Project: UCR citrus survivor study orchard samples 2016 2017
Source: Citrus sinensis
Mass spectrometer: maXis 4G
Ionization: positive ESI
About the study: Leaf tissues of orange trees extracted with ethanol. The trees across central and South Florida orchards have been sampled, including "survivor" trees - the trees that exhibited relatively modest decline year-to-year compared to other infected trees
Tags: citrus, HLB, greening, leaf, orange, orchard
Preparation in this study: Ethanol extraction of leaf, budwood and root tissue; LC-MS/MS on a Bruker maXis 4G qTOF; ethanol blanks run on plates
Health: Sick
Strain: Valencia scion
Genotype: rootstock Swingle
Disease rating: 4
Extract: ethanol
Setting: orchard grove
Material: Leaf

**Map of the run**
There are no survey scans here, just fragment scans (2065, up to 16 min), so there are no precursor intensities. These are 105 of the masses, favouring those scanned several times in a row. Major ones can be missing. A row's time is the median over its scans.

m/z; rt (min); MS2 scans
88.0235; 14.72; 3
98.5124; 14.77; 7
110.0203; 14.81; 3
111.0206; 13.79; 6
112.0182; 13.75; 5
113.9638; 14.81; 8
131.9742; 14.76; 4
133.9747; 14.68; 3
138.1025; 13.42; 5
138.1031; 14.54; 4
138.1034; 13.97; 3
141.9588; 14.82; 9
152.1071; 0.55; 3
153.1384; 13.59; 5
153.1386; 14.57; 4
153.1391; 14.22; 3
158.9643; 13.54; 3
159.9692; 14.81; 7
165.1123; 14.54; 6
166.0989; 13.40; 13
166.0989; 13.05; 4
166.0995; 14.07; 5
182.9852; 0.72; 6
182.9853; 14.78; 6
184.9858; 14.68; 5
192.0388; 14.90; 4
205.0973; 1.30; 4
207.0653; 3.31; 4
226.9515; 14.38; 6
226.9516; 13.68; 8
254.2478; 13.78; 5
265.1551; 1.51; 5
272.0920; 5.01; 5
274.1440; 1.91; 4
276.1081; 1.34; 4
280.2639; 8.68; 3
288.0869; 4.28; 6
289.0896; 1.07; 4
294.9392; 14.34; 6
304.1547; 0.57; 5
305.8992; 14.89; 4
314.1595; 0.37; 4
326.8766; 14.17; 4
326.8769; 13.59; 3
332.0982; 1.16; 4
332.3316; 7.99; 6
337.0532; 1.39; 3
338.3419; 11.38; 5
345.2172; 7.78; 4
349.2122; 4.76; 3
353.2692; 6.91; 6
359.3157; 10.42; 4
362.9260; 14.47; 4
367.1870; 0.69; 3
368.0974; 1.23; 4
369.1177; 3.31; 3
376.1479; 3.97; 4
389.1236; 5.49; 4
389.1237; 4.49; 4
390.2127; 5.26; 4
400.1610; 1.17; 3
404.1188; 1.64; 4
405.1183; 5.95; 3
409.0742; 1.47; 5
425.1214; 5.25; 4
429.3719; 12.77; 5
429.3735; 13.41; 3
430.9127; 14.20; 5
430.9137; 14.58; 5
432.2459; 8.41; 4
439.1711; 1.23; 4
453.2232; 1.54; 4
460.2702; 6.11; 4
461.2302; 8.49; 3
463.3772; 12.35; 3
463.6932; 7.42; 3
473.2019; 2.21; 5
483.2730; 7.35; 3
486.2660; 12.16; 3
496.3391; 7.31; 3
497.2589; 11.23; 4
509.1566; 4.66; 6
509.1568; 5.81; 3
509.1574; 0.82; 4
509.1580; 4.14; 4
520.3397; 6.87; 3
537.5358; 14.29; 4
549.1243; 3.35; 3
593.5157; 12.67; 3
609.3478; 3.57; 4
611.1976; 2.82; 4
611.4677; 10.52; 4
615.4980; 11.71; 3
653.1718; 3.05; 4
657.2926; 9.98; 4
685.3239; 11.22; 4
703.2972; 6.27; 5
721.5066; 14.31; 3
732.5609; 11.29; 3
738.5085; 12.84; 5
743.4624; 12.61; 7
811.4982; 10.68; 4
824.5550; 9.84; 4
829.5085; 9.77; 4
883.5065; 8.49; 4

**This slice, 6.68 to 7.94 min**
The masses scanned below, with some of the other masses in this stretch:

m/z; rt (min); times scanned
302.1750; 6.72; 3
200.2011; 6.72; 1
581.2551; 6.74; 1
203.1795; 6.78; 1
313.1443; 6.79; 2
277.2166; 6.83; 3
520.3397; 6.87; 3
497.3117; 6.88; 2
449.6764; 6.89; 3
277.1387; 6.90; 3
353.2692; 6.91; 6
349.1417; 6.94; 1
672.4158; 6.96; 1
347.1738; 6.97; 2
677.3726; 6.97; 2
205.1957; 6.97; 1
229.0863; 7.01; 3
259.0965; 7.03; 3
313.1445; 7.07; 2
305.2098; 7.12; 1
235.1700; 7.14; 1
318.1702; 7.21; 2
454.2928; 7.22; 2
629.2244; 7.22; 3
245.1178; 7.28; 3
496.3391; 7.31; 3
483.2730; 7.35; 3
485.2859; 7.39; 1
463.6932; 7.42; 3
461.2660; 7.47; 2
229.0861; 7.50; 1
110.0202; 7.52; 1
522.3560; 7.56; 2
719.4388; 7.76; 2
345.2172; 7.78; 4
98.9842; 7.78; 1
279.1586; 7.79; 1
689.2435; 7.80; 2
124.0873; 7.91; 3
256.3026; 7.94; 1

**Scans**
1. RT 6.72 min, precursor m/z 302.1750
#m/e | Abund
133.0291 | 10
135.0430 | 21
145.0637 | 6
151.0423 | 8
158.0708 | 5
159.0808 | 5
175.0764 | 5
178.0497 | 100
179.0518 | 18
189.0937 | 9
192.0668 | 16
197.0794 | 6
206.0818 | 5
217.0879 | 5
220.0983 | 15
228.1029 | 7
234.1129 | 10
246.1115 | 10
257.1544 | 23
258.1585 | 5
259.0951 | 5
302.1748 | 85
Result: C18H24NO3+; most likely C18H23NO3 as [M+H]+. No structure assigned.
Assigned peaks: 133.0291 C8H5O2+; 135.0430 C8H7O2+; 145.0637 C10H9O+; 159.0808 C11H11O+; 175.0764 C11H11O2+; 178.0497 C9H8NO3+; 192.0668 C10H10NO3+; 206.0818 C11H12NO3+ loss of C7H12; 220.0983 C12H14NO3+ loss of C6H10; 228.1029 C14H14NO2+ loss of C4H10O; 234.1129 C13H16NO3+ loss of C5H8; 246.1115 C14H16NO3+ loss of C4H8; 257.1544 C17H21O2+ loss of CH3NO; 302.1748 C18H24NO3+ precursor

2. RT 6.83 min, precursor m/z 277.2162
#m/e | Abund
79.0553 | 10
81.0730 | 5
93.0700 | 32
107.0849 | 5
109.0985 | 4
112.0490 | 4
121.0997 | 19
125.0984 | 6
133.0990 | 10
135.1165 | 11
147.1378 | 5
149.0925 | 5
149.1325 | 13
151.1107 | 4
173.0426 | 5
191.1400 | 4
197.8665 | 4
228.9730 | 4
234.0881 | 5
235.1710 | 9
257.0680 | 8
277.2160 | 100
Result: Ion formula C18H29O2+; adduct and structure open.
Assigned peaks: 79.0553 C6H7+; 93.0700 C7H9+; 107.0849 C8H11+; 121.0997 C9H13+; 135.1165 C10H15+; 147.1378 C8H19O2+; 149.1325 C11H17+; 151.1107 C10H15O+; 235.1710 C15H23O2+ loss of C3H6; 277.2160 C18H29O2+ precursor

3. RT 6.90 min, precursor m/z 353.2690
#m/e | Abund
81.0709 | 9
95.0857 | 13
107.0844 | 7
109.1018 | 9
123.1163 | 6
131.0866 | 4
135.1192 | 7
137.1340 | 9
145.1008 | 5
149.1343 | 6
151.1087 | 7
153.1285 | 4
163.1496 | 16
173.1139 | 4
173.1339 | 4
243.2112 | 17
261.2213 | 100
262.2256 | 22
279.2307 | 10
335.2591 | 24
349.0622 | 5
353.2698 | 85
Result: Ion formula C21H37O4+; adduct and structure open.
Assigned peaks: 81.0709 C6H9+; 95.0857 C7H11+; 107.0844 C8H11+; 109.1018 C8H13+; 123.1163 C9H15+; 131.0866 C10H11+; 145.1008 C11H13+; 153.1285 C10H17O+; 243.2112 C18H27+; 261.2213 C18H29O+ loss of C3H8O3; 279.2307 C18H31O2+ loss of C3H6O2; 335.2591 C21H35O3+ loss of H2O; 353.2698 C21H37O4+ precursor

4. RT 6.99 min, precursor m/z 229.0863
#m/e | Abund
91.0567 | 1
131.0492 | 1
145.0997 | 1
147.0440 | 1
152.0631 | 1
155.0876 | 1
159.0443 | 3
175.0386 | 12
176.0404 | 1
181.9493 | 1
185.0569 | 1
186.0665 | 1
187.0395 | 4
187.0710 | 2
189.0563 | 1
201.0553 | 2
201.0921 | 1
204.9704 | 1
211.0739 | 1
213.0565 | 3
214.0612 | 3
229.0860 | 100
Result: Ion formula C14H13O3+; adduct and structure open.
Assigned peaks: 131.0492 C9H7O+ loss of C5H6O2; 145.0997 C11H13+ loss of C3O3; 147.0440 C9H7O2+ loss of C5H6O; 159.0443 C10H7O2+ loss of C4H6O; 175.0386 C10H7O3+ loss of C4H6; 187.0395 C11H7O3+ loss of C3H6; 201.0553 C12H9O3+ loss of C2H4; 201.0921 C13H13O2+ loss of CO; 211.0739 C14H11O2+ loss of H2O; 229.0860 C14H13O3+ precursor

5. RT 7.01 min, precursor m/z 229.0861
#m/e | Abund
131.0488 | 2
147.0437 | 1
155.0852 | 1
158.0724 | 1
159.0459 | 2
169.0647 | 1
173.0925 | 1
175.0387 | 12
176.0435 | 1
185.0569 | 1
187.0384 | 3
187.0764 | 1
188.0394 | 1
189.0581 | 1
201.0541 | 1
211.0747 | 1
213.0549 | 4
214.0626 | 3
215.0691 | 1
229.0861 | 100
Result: Ion formula C14H13O3+; adduct and structure open. Class: Coumarins and derivatives.
Assigned peaks: 131.0488 C9H7O+ loss of C5H6O2; 147.0437 C9H7O2+ loss of C5H6O; 155.0852 C12H11+ loss of C2H2O3; 169.0647 C12H9O+ loss of C2H4O2; 175.0387 C10H7O3+ loss of C4H6; 187.0384 C11H7O3+ loss of C3H6; 187.0764 C12H11O2+ loss of C2H2O; 201.0541 C12H9O3+ loss of C2H4; 211.0747 C14H11O2+ loss of H2O; 213.0549 C13H9O3+ loss of CH4; 215.0691 C13H11O3+ loss of CH2; 229.0861 C14H13O3+ precursor

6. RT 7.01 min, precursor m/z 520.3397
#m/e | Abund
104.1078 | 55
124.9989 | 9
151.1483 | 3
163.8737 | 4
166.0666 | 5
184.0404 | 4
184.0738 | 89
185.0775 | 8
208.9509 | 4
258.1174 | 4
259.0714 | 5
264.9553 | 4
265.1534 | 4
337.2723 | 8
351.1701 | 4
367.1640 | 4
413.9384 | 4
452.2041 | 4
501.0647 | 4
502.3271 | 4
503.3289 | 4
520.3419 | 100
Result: Level 3: LPC 18:2 | C26H50NO7P | [M+H]+.
Assigned peaks: 104.1078 C5H14NO+; 124.9989 C2H6O4P+; 184.0404 C11H6NO2+; 259.0714 C11H16O5P+; 337.2723 C21H37O3+; 502.3271 C26H49NO6P+ loss of H2O; 520.3419 C26H51NO7P+ precursor

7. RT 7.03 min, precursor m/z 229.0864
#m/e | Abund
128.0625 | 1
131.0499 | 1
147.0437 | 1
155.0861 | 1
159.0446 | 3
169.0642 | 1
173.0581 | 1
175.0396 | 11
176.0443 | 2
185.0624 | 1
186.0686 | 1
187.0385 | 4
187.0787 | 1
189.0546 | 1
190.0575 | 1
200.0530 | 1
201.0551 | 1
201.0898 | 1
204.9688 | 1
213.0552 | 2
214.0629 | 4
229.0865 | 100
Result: Ion formula C14H13O3+; adduct and structure open.
Assigned peaks: 131.0499 C9H7O+ loss of C5H6O2; 147.0437 C9H7O2+ loss of C5H6O; 155.0861 C12H11+ loss of C2H2O3; 159.0446 C10H7O2+ loss of C4H6O; 169.0642 C12H9O+ loss of C2H4O2; 173.0581 C11H9O2+ loss of C3H4O; 175.0396 C10H7O3+ loss of C4H6; 187.0385 C11H7O3+ loss of C3H6; 189.0546 C11H9O3+ loss of C3H4; 201.0551 C12H9O3+ loss of C2H4; 201.0898 C13H13O2+ loss of CO; 213.0552 C13H9O3+ loss of CH4; 229.0865 C14H13O3+ precursor

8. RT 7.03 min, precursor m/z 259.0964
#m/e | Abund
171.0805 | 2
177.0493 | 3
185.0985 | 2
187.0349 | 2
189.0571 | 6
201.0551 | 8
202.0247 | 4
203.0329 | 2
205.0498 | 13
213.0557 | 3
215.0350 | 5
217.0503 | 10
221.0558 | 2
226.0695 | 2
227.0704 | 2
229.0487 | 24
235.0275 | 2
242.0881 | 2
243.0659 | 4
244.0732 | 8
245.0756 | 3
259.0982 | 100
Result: Ion formula C15H15O4+; adduct and structure open.
Assigned peaks: 171.0805 C12H11O+ loss of C3H4O3; 201.0551 C12H9O3+ loss of C3H6O; 203.0329 C11H7O4+ loss of C4H8; 205.0498 C11H9O4+ loss of C4H6; 213.0557 C13H9O3+ loss of C2H6O; 215.0350 C12H7O4+ loss of C3H8; 217.0503 C12H9O4+ loss of C3H6; 227.0704 C14H11O3+ loss of CH4O; 229.0487 C13H9O4+ loss of C2H6; 243.0659 C14H11O4+ loss of CH4; 259.0982 C15H15O4+ precursor

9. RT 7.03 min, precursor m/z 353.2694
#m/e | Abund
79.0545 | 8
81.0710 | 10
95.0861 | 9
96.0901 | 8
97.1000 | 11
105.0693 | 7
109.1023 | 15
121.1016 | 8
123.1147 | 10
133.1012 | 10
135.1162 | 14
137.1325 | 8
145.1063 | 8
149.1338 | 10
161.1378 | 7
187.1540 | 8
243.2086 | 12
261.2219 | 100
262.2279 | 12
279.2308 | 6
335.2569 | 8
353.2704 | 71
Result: Ion formula C21H37O4+; adduct and structure open.
Assigned peaks: 79.0545 C6H7+; 81.0710 C6H9+; 95.0861 C7H11+; 97.1000 C7H13+; 105.0693 C8H9+; 109.1023 C8H13+; 121.1016 C9H13+; 133.1012 C10H13+; 135.1162 C10H15+; 137.1325 C10H17+; 243.2086 C18H27+; 261.2219 C18H29O+ loss of C3H8O3; 279.2308 C18H31O2+ loss of C3H6O2; 335.2569 C21H35O3+ loss of H2O; 353.2704 C21H37O4+ precursor

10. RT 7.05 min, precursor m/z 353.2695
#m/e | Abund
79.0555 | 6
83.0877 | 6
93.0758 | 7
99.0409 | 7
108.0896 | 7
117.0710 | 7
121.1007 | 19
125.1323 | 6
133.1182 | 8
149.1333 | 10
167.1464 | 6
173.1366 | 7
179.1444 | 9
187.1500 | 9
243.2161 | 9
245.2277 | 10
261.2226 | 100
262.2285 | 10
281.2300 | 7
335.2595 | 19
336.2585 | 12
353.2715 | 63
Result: Ion formula C21H37O4+; adduct and structure open.
Assigned peaks: 79.0555 C6H7+; 117.0710 C9H9+; 121.1007 C9H13+; 125.1323 C9H17+; 149.1333 C11H17+; 179.1444 C12H19O+; 245.2277 C18H29+; 261.2226 C18H29O+ loss of C3H8O3; 335.2595 C21H35O3+ loss of H2O; 353.2715 C21H37O4+ precursor

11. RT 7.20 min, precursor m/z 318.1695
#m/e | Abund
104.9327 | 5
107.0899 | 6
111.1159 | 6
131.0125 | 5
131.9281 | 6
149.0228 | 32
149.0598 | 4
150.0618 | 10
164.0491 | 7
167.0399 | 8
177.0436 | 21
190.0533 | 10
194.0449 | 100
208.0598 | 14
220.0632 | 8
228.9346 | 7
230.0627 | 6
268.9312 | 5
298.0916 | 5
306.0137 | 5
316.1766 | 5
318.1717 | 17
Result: Ion formula C18H24NO4+; adduct and structure open.
Assigned peaks: 111.1159 C8H15+; 149.0228 C8H5O3+; 149.0598 C9H9O2+; 194.0449 C9H8NO4+; 208.0598 C10H10NO4+; 318.1717 C18H24NO4+ precursor

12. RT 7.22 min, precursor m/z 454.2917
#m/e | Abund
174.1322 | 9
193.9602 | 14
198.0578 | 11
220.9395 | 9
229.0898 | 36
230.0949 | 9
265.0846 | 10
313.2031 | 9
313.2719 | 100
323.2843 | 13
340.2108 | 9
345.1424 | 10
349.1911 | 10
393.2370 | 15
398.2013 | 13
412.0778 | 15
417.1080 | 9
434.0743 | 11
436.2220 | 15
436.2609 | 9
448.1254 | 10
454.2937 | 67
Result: Lipid: LPE 16:0 (C21H44NO7P, [M+H]+). The spectrum gives chain length, not branching or attachment site.
Assigned peaks: 313.2719 C19H37O3+; 393.2370 C19H38O6P+ loss of C2H7NO; 454.2937 C21H45NO7P+ precursor

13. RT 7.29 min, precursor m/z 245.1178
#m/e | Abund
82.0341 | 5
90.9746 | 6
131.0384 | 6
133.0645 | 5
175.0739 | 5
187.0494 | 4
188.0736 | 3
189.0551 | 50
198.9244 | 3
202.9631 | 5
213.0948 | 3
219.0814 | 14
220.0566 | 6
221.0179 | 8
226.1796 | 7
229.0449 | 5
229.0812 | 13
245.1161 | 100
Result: Ion formula C15H17O3+; adduct and structure open.
Assigned peaks: 133.0645 C9H9O+; 175.0739 C11H11O2+ loss of C4H6O; 189.0551 C11H9O3+ loss of C4H8; 245.1161 C15H17O3+ precursor
Chance of each structure for C15H16O3 [M+H]+: Osthole, COc1ccc2ccc(=O)oc2c1CC=C(C)C 0.22; COC(=O)C1=C(c2ccc(CC=C(C)C)cc2)O1 0.06; something else 0.72

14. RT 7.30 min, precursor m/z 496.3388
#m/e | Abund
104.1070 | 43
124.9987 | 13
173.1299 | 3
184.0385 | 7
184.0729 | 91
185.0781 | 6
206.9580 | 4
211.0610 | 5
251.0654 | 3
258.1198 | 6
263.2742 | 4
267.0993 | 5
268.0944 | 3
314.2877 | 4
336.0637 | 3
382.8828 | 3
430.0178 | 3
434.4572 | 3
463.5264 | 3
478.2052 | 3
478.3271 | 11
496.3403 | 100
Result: lysophosphatidylcholine; LPC 16:0; C24H50NO7P; [M+H]+. Branching and the place of the chain on the backbone are not determined.
Assigned peaks: 104.1070 C5H14NO+; 124.9987 C2H6O4P+; 184.0729 C5H15NO4P+; 478.3271 C24H49NO6P+ loss of H2O; 496.3403 C24H51NO7P+ precursor

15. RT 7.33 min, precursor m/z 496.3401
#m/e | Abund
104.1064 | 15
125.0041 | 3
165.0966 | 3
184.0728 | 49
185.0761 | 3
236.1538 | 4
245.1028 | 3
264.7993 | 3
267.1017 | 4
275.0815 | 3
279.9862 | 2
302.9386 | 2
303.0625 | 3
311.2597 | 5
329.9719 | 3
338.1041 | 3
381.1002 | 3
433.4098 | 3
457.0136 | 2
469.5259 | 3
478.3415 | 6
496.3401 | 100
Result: LPC 16:0, C24H50NO7P, [M+H]+; lysophosphatidylcholine by its class-specific fragments.
Assigned peaks: 104.1064 C5H14NO+; 184.0728 C5H15NO4P+; 496.3401 C24H51NO7P+ precursor

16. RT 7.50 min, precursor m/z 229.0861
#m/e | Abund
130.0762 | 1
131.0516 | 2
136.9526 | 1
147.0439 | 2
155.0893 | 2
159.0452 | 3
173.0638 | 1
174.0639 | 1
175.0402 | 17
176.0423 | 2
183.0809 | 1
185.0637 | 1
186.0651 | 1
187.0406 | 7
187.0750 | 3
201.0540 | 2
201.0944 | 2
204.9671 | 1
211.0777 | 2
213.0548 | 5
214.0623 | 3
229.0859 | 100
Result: C14H13O3+; most likely C14H12O3 as [M+H]+. No structure assigned.
Assigned peaks: 147.0439 C9H7O2+ loss of C5H6O; 159.0452 C10H7O2+ loss of C4H6O; 175.0402 C10H7O3+ loss of C4H6; 183.0809 C13H11O+ loss of CH2O2; 187.0750 C12H11O2+ loss of C2H2O; 201.0540 C12H9O3+ loss of C2H4; 213.0548 C13H9O3+ loss of CH4; 229.0859 C14H13O3+ precursor
Chance of each structure for C14H12O3 [M+H]+: Seselin, CC1(C)C=Cc2c(ccc3ccc(=O)oc23)O1 0.19; Xanthyletin, CC1(C)C=Cc2cc3ccc(=O)oc3cc2O1 0.11; something else 0.70

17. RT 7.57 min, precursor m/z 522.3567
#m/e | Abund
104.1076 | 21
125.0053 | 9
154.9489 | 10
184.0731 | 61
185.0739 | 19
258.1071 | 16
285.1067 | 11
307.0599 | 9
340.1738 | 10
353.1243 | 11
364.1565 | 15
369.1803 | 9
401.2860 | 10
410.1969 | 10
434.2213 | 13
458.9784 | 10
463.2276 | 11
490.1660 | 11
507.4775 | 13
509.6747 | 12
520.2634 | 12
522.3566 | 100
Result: LPC 18:1, C26H52NO7P, [M+H]+; lysophosphatidylcholine by its class-specific fragments.
Assigned peaks: 104.1076 C5H14NO+; 184.0731 C5H15NO4P+; 522.3566 C26H53NO7P+ precursor

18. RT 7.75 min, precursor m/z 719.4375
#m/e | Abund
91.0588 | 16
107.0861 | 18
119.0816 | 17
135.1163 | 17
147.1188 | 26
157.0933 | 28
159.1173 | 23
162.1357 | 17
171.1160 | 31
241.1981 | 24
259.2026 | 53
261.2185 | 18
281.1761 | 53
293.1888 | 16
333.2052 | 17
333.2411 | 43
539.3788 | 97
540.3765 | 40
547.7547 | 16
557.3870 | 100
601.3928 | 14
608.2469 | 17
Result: Best ion formula, uncertain: C40H63O11+.

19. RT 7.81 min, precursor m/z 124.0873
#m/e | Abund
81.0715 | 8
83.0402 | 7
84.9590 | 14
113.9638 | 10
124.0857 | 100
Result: Best ion formula, uncertain: C6H10N3+.

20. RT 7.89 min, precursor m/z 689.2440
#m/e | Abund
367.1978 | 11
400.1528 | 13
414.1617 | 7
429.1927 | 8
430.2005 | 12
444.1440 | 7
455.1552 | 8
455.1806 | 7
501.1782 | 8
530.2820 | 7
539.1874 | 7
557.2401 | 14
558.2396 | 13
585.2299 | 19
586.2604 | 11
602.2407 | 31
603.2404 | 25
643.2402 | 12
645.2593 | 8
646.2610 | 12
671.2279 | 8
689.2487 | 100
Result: Mass differences fit CH2O2 to 643.2402, C3H2O3 to 603.2404. Formula: undetermined. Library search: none.

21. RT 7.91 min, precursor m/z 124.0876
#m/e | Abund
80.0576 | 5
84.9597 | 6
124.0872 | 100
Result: Best ion formula, uncertain: C6H10N3+. This scan alone may not settle the call.

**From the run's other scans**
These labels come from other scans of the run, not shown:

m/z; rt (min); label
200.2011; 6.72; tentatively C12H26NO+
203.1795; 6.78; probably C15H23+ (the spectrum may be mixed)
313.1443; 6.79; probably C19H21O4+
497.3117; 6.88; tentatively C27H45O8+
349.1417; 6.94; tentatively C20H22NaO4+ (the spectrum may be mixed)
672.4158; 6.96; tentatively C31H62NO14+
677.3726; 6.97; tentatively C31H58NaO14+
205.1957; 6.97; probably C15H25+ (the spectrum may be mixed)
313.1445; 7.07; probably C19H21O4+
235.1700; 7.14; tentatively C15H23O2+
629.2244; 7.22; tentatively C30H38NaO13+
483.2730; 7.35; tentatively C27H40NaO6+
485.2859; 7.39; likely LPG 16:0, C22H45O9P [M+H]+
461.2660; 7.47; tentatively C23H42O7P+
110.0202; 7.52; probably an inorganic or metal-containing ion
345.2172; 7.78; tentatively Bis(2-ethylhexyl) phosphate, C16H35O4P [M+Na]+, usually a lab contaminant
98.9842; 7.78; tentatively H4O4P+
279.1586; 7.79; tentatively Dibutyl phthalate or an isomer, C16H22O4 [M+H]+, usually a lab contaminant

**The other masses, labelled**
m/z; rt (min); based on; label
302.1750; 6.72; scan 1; probably C18H23NO3 [M+H]+
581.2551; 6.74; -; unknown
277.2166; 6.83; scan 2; C18H29O2+
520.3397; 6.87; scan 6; LPC 18:2, C26H50NO7P [M+H]+
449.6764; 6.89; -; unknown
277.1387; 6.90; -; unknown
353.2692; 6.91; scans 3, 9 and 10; C21H37O4+
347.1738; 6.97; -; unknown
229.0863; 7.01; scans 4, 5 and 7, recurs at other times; C14H13O3+ (perhaps background, or a peak's tail)
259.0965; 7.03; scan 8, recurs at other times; C15H15O4+ (perhaps background, or a peak's tail)
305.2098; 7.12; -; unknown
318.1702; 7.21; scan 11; C18H24NO4+
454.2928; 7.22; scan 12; LPE 16:0, C21H44NO7P [M+H]+
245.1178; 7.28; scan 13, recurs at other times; C15H17O3+ (perhaps background, or a peak's tail)
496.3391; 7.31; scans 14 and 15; LPC 16:0, C24H50NO7P [M+H]+
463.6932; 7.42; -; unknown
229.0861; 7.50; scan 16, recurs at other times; probably C14H12O3 [M+H]+ (perhaps background, or a peak's tail)
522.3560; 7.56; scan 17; LPC 18:1, C26H52NO7P [M+H]+
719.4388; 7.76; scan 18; tentatively C40H63O11+
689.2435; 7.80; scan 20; unknown
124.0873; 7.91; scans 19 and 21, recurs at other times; tentatively C6H10N3+ (perhaps background, or a peak's tail)
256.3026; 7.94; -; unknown